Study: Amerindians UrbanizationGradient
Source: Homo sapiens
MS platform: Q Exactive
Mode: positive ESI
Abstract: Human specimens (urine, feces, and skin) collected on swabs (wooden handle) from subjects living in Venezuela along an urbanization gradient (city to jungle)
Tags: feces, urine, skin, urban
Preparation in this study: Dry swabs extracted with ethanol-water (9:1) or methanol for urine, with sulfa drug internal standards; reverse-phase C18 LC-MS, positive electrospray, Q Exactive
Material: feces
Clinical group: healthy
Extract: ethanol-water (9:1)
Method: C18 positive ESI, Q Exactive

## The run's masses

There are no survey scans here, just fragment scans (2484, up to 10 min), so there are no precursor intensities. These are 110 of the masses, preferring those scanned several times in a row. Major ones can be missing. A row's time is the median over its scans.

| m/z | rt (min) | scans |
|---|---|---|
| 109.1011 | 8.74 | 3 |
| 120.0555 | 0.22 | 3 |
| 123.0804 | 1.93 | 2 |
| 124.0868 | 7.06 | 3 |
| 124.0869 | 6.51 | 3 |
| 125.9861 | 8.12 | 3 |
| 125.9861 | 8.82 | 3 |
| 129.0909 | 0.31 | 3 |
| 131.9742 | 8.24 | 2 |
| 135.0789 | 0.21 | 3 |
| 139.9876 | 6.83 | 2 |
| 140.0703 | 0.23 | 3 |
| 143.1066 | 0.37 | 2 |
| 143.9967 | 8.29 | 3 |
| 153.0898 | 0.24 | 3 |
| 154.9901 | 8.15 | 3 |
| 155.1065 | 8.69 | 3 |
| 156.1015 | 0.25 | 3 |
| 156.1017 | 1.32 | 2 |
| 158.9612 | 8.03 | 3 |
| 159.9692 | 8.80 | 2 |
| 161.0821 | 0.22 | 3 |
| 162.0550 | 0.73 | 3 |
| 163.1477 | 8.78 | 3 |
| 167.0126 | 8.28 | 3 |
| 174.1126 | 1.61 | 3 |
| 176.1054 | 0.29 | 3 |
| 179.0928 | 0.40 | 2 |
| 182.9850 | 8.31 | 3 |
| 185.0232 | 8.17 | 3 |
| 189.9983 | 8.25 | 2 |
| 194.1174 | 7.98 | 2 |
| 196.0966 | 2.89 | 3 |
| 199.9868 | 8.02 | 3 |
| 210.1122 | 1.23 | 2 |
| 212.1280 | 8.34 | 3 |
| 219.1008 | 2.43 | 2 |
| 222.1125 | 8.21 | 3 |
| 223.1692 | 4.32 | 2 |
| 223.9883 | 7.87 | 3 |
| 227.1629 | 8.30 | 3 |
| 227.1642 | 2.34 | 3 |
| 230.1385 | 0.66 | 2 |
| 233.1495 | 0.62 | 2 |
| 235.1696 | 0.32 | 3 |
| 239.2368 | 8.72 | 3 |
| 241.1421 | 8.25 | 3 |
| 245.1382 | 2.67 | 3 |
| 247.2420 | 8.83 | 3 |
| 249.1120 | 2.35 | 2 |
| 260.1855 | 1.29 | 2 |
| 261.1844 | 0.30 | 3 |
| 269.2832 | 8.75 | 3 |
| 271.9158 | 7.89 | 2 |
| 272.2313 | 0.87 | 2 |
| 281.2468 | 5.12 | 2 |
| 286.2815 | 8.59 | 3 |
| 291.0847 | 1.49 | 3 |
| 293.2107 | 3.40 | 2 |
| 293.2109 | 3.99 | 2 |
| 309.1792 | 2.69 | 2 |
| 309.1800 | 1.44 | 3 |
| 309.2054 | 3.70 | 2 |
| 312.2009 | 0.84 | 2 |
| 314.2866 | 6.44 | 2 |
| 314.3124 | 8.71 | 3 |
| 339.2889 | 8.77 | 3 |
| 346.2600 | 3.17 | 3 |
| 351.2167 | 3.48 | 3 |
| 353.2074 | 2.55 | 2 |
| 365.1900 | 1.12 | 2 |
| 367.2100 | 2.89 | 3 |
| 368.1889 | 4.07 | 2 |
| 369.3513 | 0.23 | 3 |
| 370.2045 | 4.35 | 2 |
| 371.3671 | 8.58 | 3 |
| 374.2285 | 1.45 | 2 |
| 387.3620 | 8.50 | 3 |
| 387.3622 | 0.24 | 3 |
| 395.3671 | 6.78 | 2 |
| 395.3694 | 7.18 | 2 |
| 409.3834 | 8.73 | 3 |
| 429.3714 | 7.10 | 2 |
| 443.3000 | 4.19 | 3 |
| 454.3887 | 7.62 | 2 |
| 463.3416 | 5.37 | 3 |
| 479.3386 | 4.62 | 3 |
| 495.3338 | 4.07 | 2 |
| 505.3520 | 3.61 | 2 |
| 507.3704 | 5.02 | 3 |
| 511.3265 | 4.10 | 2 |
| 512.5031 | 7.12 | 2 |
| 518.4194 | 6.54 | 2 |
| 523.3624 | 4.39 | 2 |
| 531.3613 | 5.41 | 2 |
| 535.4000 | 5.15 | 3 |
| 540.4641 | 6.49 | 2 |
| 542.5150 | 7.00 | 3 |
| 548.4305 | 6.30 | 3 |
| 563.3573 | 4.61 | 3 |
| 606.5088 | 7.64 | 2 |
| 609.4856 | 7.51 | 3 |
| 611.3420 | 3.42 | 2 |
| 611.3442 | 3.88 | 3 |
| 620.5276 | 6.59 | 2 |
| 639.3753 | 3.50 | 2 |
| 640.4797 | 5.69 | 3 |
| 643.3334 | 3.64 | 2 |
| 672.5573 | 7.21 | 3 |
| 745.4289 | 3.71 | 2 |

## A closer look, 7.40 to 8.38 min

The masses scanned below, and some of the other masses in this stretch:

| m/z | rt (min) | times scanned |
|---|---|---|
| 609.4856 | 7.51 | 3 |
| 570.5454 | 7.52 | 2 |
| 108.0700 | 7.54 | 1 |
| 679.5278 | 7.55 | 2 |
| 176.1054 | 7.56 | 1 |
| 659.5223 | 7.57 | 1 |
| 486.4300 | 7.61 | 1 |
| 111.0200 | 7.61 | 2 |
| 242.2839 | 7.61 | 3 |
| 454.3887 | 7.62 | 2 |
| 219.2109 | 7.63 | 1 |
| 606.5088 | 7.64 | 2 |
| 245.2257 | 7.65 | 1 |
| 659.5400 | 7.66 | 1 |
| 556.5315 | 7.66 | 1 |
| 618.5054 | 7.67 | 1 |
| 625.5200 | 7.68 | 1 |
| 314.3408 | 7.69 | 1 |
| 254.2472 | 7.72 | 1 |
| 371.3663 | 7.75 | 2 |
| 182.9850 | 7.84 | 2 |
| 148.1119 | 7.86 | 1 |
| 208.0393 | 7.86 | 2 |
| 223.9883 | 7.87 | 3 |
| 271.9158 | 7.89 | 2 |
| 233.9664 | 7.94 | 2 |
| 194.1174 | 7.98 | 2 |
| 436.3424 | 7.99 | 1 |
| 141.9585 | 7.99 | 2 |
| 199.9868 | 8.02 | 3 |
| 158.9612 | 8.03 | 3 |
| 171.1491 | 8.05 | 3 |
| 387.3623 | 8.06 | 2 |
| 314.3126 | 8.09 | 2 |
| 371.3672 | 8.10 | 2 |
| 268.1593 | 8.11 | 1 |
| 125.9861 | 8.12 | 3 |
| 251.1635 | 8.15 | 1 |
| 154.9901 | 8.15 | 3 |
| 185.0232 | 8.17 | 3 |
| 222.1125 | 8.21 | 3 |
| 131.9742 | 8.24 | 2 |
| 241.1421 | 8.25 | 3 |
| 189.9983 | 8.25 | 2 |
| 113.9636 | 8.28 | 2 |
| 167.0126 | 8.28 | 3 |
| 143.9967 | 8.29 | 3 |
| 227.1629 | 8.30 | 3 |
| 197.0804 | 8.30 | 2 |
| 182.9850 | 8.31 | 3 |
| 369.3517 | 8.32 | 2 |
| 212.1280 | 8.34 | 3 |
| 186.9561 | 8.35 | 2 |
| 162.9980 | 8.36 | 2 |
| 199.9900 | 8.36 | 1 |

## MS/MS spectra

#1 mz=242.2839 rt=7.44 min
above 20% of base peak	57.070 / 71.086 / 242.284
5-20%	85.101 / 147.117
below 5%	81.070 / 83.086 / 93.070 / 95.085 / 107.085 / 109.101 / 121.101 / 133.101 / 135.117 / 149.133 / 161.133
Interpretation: Composition C16H36N+; not identified further. Confidence 1.00. Class: Organonitrogen compounds.
Fragment ions: 57.070 C4H9+; 71.086 C5H11+; 83.086 C6H11+; 85.101 C6H13+; 242.284 C16H36N+ (precursor)

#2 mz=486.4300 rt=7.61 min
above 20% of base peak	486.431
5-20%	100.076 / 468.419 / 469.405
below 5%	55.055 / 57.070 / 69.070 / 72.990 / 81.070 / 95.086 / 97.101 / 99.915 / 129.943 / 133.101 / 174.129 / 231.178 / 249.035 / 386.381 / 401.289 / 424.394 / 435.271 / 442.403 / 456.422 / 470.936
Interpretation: Composition C32H56NO2+; not identified further. Confidence 0.97.
Fragment ions: 55.055 C4H7+; 57.070 C4H9+; 69.070 C5H9+; 81.070 C6H9+; 95.086 C7H11+; 97.101 C7H13+; 100.076 C5H10NO+; 174.129 C12H16N+; 386.381 C27H48N+; 424.394 C30H50N+ loss of C2H6O2; 442.403 C30H52NO+ loss of C2H4O; 456.422 C31H54NO+ loss of CH2O; 468.419 C32H54NO+ loss of H2O; 469.405 C32H53O2+ loss of NH3; 486.431 C32H56NO2+ (precursor)

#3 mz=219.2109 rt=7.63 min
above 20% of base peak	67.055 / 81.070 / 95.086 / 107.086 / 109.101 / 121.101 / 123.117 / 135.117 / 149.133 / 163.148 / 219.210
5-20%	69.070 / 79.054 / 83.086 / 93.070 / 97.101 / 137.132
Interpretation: Composition C16H27+; not identified further. Confidence 0.92.
Fragment ions: 67.055 C5H7+; 69.070 C5H9+; 79.054 C6H7+; 81.070 C6H9+; 83.086 C6H11+; 93.070 C7H9+; 95.086 C7H11+; 97.101 C7H13+; 107.086 C8H11+; 109.101 C8H13+; 123.117 C9H15+ loss of C7H12; 137.132 C10H17+ loss of C6H10; 149.133 C11H17+ loss of C5H10; 163.148 C12H19+ loss of C4H8; 219.210 C16H27+ (precursor)

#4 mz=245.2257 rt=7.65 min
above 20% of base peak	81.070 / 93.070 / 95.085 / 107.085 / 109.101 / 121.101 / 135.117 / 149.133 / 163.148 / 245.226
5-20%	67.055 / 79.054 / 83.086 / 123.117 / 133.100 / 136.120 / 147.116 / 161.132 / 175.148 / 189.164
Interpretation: Composition C18H29+; not identified further. May be an in-source fragment. Confidence 1.00.
Fragment ions: 67.055 C5H7+; 79.054 C6H7+; 81.070 C6H9+; 83.086 C6H11+; 93.070 C7H9+; 95.085 C7H11+; 107.085 C8H11+; 109.101 C8H13+; 123.117 C9H15+; 147.116 C11H15+ loss of C7H14; 149.133 C11H17+ loss of C7H12; 161.132 C12H17+ loss of C6H12; 163.148 C12H19+ loss of C6H10; 175.148 C13H19+ loss of C5H10; 189.164 C14H21+ loss of C4H8; 245.226 C18H29+ (precursor)

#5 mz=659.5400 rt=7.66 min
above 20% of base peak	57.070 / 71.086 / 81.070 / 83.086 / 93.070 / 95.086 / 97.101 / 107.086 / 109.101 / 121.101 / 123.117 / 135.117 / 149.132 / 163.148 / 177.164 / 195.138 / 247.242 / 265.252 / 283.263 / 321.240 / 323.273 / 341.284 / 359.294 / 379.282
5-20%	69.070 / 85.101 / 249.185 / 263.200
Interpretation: By mass alone: 163.148 C12H19+, 149.132 C11H17+, 123.117 C9H15+, 109.101 C8H13+, 107.086 C8H11+, 97.101 C7H13+, 95.086 C7H11+, 93.070 C7H9+, 85.101 C6H13+, 83.086 C6H11+, 81.070 C6H9+, 71.086 C5H11+, 69.070 C5H9+, 57.070 C4H9+. Formula candidates: C45H71O3+, score 0.32; C38H75O8+, score 0.14. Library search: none.

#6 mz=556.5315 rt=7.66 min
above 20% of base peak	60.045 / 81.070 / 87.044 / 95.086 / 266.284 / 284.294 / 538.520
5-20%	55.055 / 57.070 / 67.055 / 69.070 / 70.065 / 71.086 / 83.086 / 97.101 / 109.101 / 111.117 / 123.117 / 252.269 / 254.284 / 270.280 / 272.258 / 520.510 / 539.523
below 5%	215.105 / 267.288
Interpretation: Ion C34H70NO4+, likely [M+H]+ of C34H69NO4; structure open. Confidence 0.97. Class: Sphingolipids.
Fragment ions: 55.055 C4H7+; 57.070 C4H9+; 60.045 C2H6NO+; 67.055 C5H7+; 69.070 C5H9+; 70.065 C4H8N+; 71.086 C5H11+; 81.070 C6H9+; 83.086 C6H11+; 87.044 C4H7O2+; 95.086 C7H11+; 97.101 C7H13+; 109.101 C8H13+; 111.117 C8H15+; 123.117 C9H15+; 252.269 C17H34N+; 254.284 C17H36N+; 266.284 C18H36N+; 270.280 C17H36NO+; 272.258 C16H34NO2+; 284.294 C18H38NO+; 520.510 C34H66NO2+ loss of 2 H2O; 538.520 C34H68NO3+ loss of H2O

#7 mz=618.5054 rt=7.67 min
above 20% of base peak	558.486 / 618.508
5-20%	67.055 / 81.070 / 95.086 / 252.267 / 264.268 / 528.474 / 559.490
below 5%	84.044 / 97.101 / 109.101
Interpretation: Ion formula probably C38H68NO5+. A better scan would help confirm this. Confidence 0.66.
Fragment ions: 67.055 C5H7+; 81.070 C6H9+; 95.086 C7H11+; 97.101 C7H13+; 109.101 C8H13+; 252.267 C17H34N+; 264.268 C18H34N+; 558.486 C36H64NO3+ loss of C2H4O2; 618.508 C38H68NO5+ (precursor)

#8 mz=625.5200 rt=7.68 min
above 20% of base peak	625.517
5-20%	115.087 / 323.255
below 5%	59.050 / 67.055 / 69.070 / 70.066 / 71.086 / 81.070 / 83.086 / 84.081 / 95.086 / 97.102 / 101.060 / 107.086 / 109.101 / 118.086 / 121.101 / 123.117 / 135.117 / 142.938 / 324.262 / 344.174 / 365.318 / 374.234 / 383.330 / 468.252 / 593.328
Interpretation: By mass alone: 123.117 C9H15+, 118.086 C5H12NO2+, 115.087 C5H11N2O+, 109.101 C8H13+, 107.086 C8H11+, 97.102 C7H13+, 95.086 C7H11+, 84.081 C5H10N+, 83.086 C6H11+, 81.070 C6H9+, 71.086 C5H11+, 70.066 C4H8N+, 69.070 C5H9+, 67.055 C5H7+. Often a marker: 70.066 (proline immonium); isomers are possible. No confident formula. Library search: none.

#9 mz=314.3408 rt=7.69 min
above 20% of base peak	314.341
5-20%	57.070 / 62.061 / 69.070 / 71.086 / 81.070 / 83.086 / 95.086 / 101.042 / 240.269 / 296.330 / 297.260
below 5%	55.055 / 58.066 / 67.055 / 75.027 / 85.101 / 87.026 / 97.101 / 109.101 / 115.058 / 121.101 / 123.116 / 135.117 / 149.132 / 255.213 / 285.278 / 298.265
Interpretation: Ion formula probably C20H44NO+. A better scan would help confirm this. Confidence 0.78.
Fragment ions: 55.055 C4H7+; 57.070 C4H9+; 58.066 C3H8N+; 62.061 C2H8NO+; 67.055 C5H7+; 69.070 C5H9+; 71.086 C5H11+; 81.070 C6H9+; 83.086 C6H11+; 85.101 C6H13+; 95.086 C7H11+; 97.101 C7H13+; 109.101 C8H13+; 123.116 C9H15+; 240.269 C16H34N+ loss of C4H10O; 296.330 C20H42N+ loss of H2O; 314.341 C20H44NO+ (precursor)
Structure candidates for C20H43NO [M+H]+, most likely first: 1-aminoicosan-6-ol, CCCCCCCCCCCCCCC(O)CCCCCN: 0.07; Paecilaminol, CCC(C)CC(C)CCCCCCCCCCC(O)C(C)N: 0.03; 2-aminoicosan-1-ol, CCCCCCCCCCCCCCCCCCC(N)CO: 0.03; not listed: 0.87

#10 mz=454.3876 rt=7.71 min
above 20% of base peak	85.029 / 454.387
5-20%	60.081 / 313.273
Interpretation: acylcarnitine; CAR 20:1; C27H51NO4; [M+H]+.
Fragment ions: 60.081 C3H10N+; 85.029 C4H5O2+; 313.273 C19H37O3+; 454.387 C27H52NO4+ (precursor)

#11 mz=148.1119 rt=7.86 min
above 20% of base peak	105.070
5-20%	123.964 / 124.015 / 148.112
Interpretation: Composition C10H14N+; not identified further. Confidence 0.99.
Fragment ions: 105.070 C8H9+ loss of C2H5N; 148.112 C10H14N+ (precursor)

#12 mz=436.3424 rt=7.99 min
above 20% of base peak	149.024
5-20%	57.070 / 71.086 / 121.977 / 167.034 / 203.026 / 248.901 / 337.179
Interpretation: Ion C26H46NO4+, likely [M+NH4]+ of C26H42O4; structure open. Confidence 0.91. Class: Benzene and substituted derivatives.
Fragment ions: 57.070 C4H9+; 71.086 C5H11+; 149.024 C8H5O3+; 167.034 C8H7O4+
Structure candidates for C26H42O4 [M+NH4]+, most likely first: Dinonyl phthalate, CCCCCCCCCOC(=O)c1ccccc1C(=O)OCCCCCCCCC: 0.11; Octyl decyl phthalate, CCCCCCCCCCOC(=O)c1ccccc1C(=O)OCCCCCCCC: 0.05; 1-O-heptyl 2-O-undecyl benzene-1,2-dicarboxylate, CCCCCCCCCCCOC(=O)c1ccccc1C(=O)OCCCCCCC: 0.04; bis(2-ethylheptyl) benzene-1,2-dicarboxylate, CCCCCC(CC)COC(=O)c1ccccc1C(=O)OCC(CC)CCCCC: 0.03; not listed: 0.77

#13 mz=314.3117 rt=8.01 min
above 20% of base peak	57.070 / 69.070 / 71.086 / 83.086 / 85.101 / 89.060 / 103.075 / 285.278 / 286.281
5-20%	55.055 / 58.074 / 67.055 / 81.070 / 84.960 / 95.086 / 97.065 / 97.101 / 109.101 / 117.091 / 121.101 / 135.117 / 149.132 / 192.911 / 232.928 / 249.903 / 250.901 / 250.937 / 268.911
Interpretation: By mass alone: 109.101 C8H13+, 97.101 C7H13+, 95.086 C7H11+, 89.060 C4H9O2+, 85.101 C6H13+, 83.086 C6H11+, 81.070 C6H9+, 71.086 C5H11+, 69.070 C5H9+, 67.055 C5H7+, 57.070 C4H9+, 55.055 C4H7+. Often a marker: 89.060 (polyethylene glycol unit); isomers are possible. No confident formula. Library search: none.

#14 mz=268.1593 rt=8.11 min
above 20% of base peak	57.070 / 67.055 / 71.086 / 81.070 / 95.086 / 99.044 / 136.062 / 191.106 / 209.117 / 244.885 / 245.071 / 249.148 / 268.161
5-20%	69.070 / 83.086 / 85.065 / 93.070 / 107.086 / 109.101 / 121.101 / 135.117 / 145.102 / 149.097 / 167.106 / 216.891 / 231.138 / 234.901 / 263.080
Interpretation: By mass alone: 145.102 C11H13+, 109.101 C8H13+, 107.086 C8H11+, 95.086 C7H11+, 93.070 C7H9+, 83.086 C6H11+, 81.070 C6H9+, 71.086 C5H11+, 69.070 C5H9+, 67.055 C5H7+, 57.070 C4H9+. No confident formula. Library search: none.

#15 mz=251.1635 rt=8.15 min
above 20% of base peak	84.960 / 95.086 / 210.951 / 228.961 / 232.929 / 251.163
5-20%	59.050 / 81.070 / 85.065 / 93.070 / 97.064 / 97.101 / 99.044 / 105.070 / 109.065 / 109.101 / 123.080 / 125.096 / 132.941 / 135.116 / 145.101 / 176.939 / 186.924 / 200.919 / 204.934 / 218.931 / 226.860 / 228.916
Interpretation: Ion formula probably C15H23O3+. A better scan would help confirm this.

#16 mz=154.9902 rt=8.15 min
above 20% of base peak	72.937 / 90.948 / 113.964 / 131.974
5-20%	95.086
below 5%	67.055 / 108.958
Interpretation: Likely inorganic or metal-containing ion. Confidence 0.80.

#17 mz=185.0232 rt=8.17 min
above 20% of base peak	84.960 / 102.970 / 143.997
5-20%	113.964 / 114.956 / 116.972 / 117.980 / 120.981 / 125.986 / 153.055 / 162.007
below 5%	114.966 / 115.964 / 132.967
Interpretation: Probably not a sample metabolite as such: calcium adduct ion, CaC5H9N2O3+. Confidence 0.93.

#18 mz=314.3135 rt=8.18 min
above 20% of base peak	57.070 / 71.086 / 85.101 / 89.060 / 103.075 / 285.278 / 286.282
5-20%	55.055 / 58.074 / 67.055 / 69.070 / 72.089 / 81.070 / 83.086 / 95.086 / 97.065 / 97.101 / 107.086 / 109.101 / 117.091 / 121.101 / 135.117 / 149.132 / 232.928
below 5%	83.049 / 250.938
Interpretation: By mass alone: 109.101 C8H13+, 107.086 C8H11+, 97.101 C7H13+, 95.086 C7H11+, 89.060 C4H9O2+, 85.101 C6H13+, 83.086 C6H11+, 81.070 C6H9+, 71.086 C5H11+, 69.070 C5H9+, 67.055 C5H7+, 57.070 C4H9+, 55.055 C4H7+. Often a marker: 89.060 (polyethylene glycol unit); isomers are possible. No confident formula. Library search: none.

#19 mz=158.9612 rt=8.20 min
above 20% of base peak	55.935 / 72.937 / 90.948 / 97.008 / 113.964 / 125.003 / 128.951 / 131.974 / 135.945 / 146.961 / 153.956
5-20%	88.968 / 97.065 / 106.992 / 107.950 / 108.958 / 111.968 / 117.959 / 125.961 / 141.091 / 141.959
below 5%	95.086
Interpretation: Likely inorganic or metal-containing ion. Confidence 0.80.

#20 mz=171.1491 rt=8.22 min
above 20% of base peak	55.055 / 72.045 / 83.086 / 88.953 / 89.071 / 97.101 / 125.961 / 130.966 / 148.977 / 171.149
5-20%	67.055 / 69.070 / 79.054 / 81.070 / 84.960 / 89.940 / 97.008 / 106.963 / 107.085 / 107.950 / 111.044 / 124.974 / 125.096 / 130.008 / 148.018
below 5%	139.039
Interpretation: Ion C9H19N2O+, likely [M+H]+ of C9H18N2O; structure open.

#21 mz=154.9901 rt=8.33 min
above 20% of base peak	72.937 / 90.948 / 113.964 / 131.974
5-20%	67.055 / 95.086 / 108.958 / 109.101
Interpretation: Likely inorganic or metal-containing ion. Confidence 0.80.

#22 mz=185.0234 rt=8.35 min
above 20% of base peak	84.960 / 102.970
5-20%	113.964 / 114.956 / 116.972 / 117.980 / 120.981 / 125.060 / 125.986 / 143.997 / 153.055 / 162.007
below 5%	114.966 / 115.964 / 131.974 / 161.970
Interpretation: Likely inorganic or metal-containing ion. Confidence 0.80.

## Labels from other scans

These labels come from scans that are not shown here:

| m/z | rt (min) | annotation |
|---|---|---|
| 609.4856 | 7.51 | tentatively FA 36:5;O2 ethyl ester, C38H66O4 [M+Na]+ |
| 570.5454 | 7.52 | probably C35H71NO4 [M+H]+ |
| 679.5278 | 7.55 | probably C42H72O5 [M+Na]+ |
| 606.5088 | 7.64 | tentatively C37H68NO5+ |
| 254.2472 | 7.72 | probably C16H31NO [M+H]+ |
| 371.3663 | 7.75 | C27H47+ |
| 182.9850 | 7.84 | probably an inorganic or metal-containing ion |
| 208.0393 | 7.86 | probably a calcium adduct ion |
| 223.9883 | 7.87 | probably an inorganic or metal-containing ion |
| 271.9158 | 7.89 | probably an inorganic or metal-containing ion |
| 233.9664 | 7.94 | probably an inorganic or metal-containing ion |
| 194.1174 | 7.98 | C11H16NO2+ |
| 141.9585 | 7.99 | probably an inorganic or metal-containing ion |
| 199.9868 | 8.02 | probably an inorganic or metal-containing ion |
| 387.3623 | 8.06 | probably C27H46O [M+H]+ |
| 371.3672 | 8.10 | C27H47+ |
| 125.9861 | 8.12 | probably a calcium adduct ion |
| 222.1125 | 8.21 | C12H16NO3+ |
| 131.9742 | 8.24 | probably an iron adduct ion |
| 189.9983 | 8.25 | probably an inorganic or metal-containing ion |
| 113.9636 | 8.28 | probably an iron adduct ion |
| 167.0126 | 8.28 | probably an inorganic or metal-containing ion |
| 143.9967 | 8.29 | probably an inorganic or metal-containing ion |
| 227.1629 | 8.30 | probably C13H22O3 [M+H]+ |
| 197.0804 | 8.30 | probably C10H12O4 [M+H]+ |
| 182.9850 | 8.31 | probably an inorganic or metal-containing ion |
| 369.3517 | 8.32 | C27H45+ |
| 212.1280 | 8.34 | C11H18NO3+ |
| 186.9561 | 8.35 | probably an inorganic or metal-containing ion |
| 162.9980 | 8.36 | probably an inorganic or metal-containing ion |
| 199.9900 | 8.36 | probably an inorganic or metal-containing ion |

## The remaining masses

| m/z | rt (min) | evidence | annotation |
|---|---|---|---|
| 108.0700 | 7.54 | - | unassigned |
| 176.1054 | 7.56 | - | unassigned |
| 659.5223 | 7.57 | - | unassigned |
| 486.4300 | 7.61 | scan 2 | C32H56NO2+ |
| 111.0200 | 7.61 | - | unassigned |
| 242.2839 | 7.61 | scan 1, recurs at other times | C16H36N+ (perhaps background, or a peak's tail) |
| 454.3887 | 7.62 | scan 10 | CAR 20:1, C27H51NO4 [M+H]+ |
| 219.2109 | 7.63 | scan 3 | C16H27+ |
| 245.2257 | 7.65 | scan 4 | C18H29+ |
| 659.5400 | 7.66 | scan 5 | unassigned |
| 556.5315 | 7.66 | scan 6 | probably C34H69NO4 [M+H]+ |
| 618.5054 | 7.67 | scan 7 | tentatively C38H68NO5+ |
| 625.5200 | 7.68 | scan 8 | unassigned |
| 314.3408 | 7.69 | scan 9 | tentatively C20H44NO+ |
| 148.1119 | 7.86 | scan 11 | C10H14N+ |
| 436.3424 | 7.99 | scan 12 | probably C26H42O4 [M+NH4]+ |
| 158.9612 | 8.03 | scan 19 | probably an inorganic or metal-containing ion |
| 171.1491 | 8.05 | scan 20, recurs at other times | probably C9H18N2O [M+H]+ (perhaps background, or a peak's tail) |
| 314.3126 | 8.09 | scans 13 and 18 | unassigned |
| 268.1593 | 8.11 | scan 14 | unassigned |
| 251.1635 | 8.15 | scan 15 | tentatively C15H23O3+ |
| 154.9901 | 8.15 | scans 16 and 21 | probably an inorganic or metal-containing ion |
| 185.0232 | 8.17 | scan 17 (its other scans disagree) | probably a calcium adduct ion |
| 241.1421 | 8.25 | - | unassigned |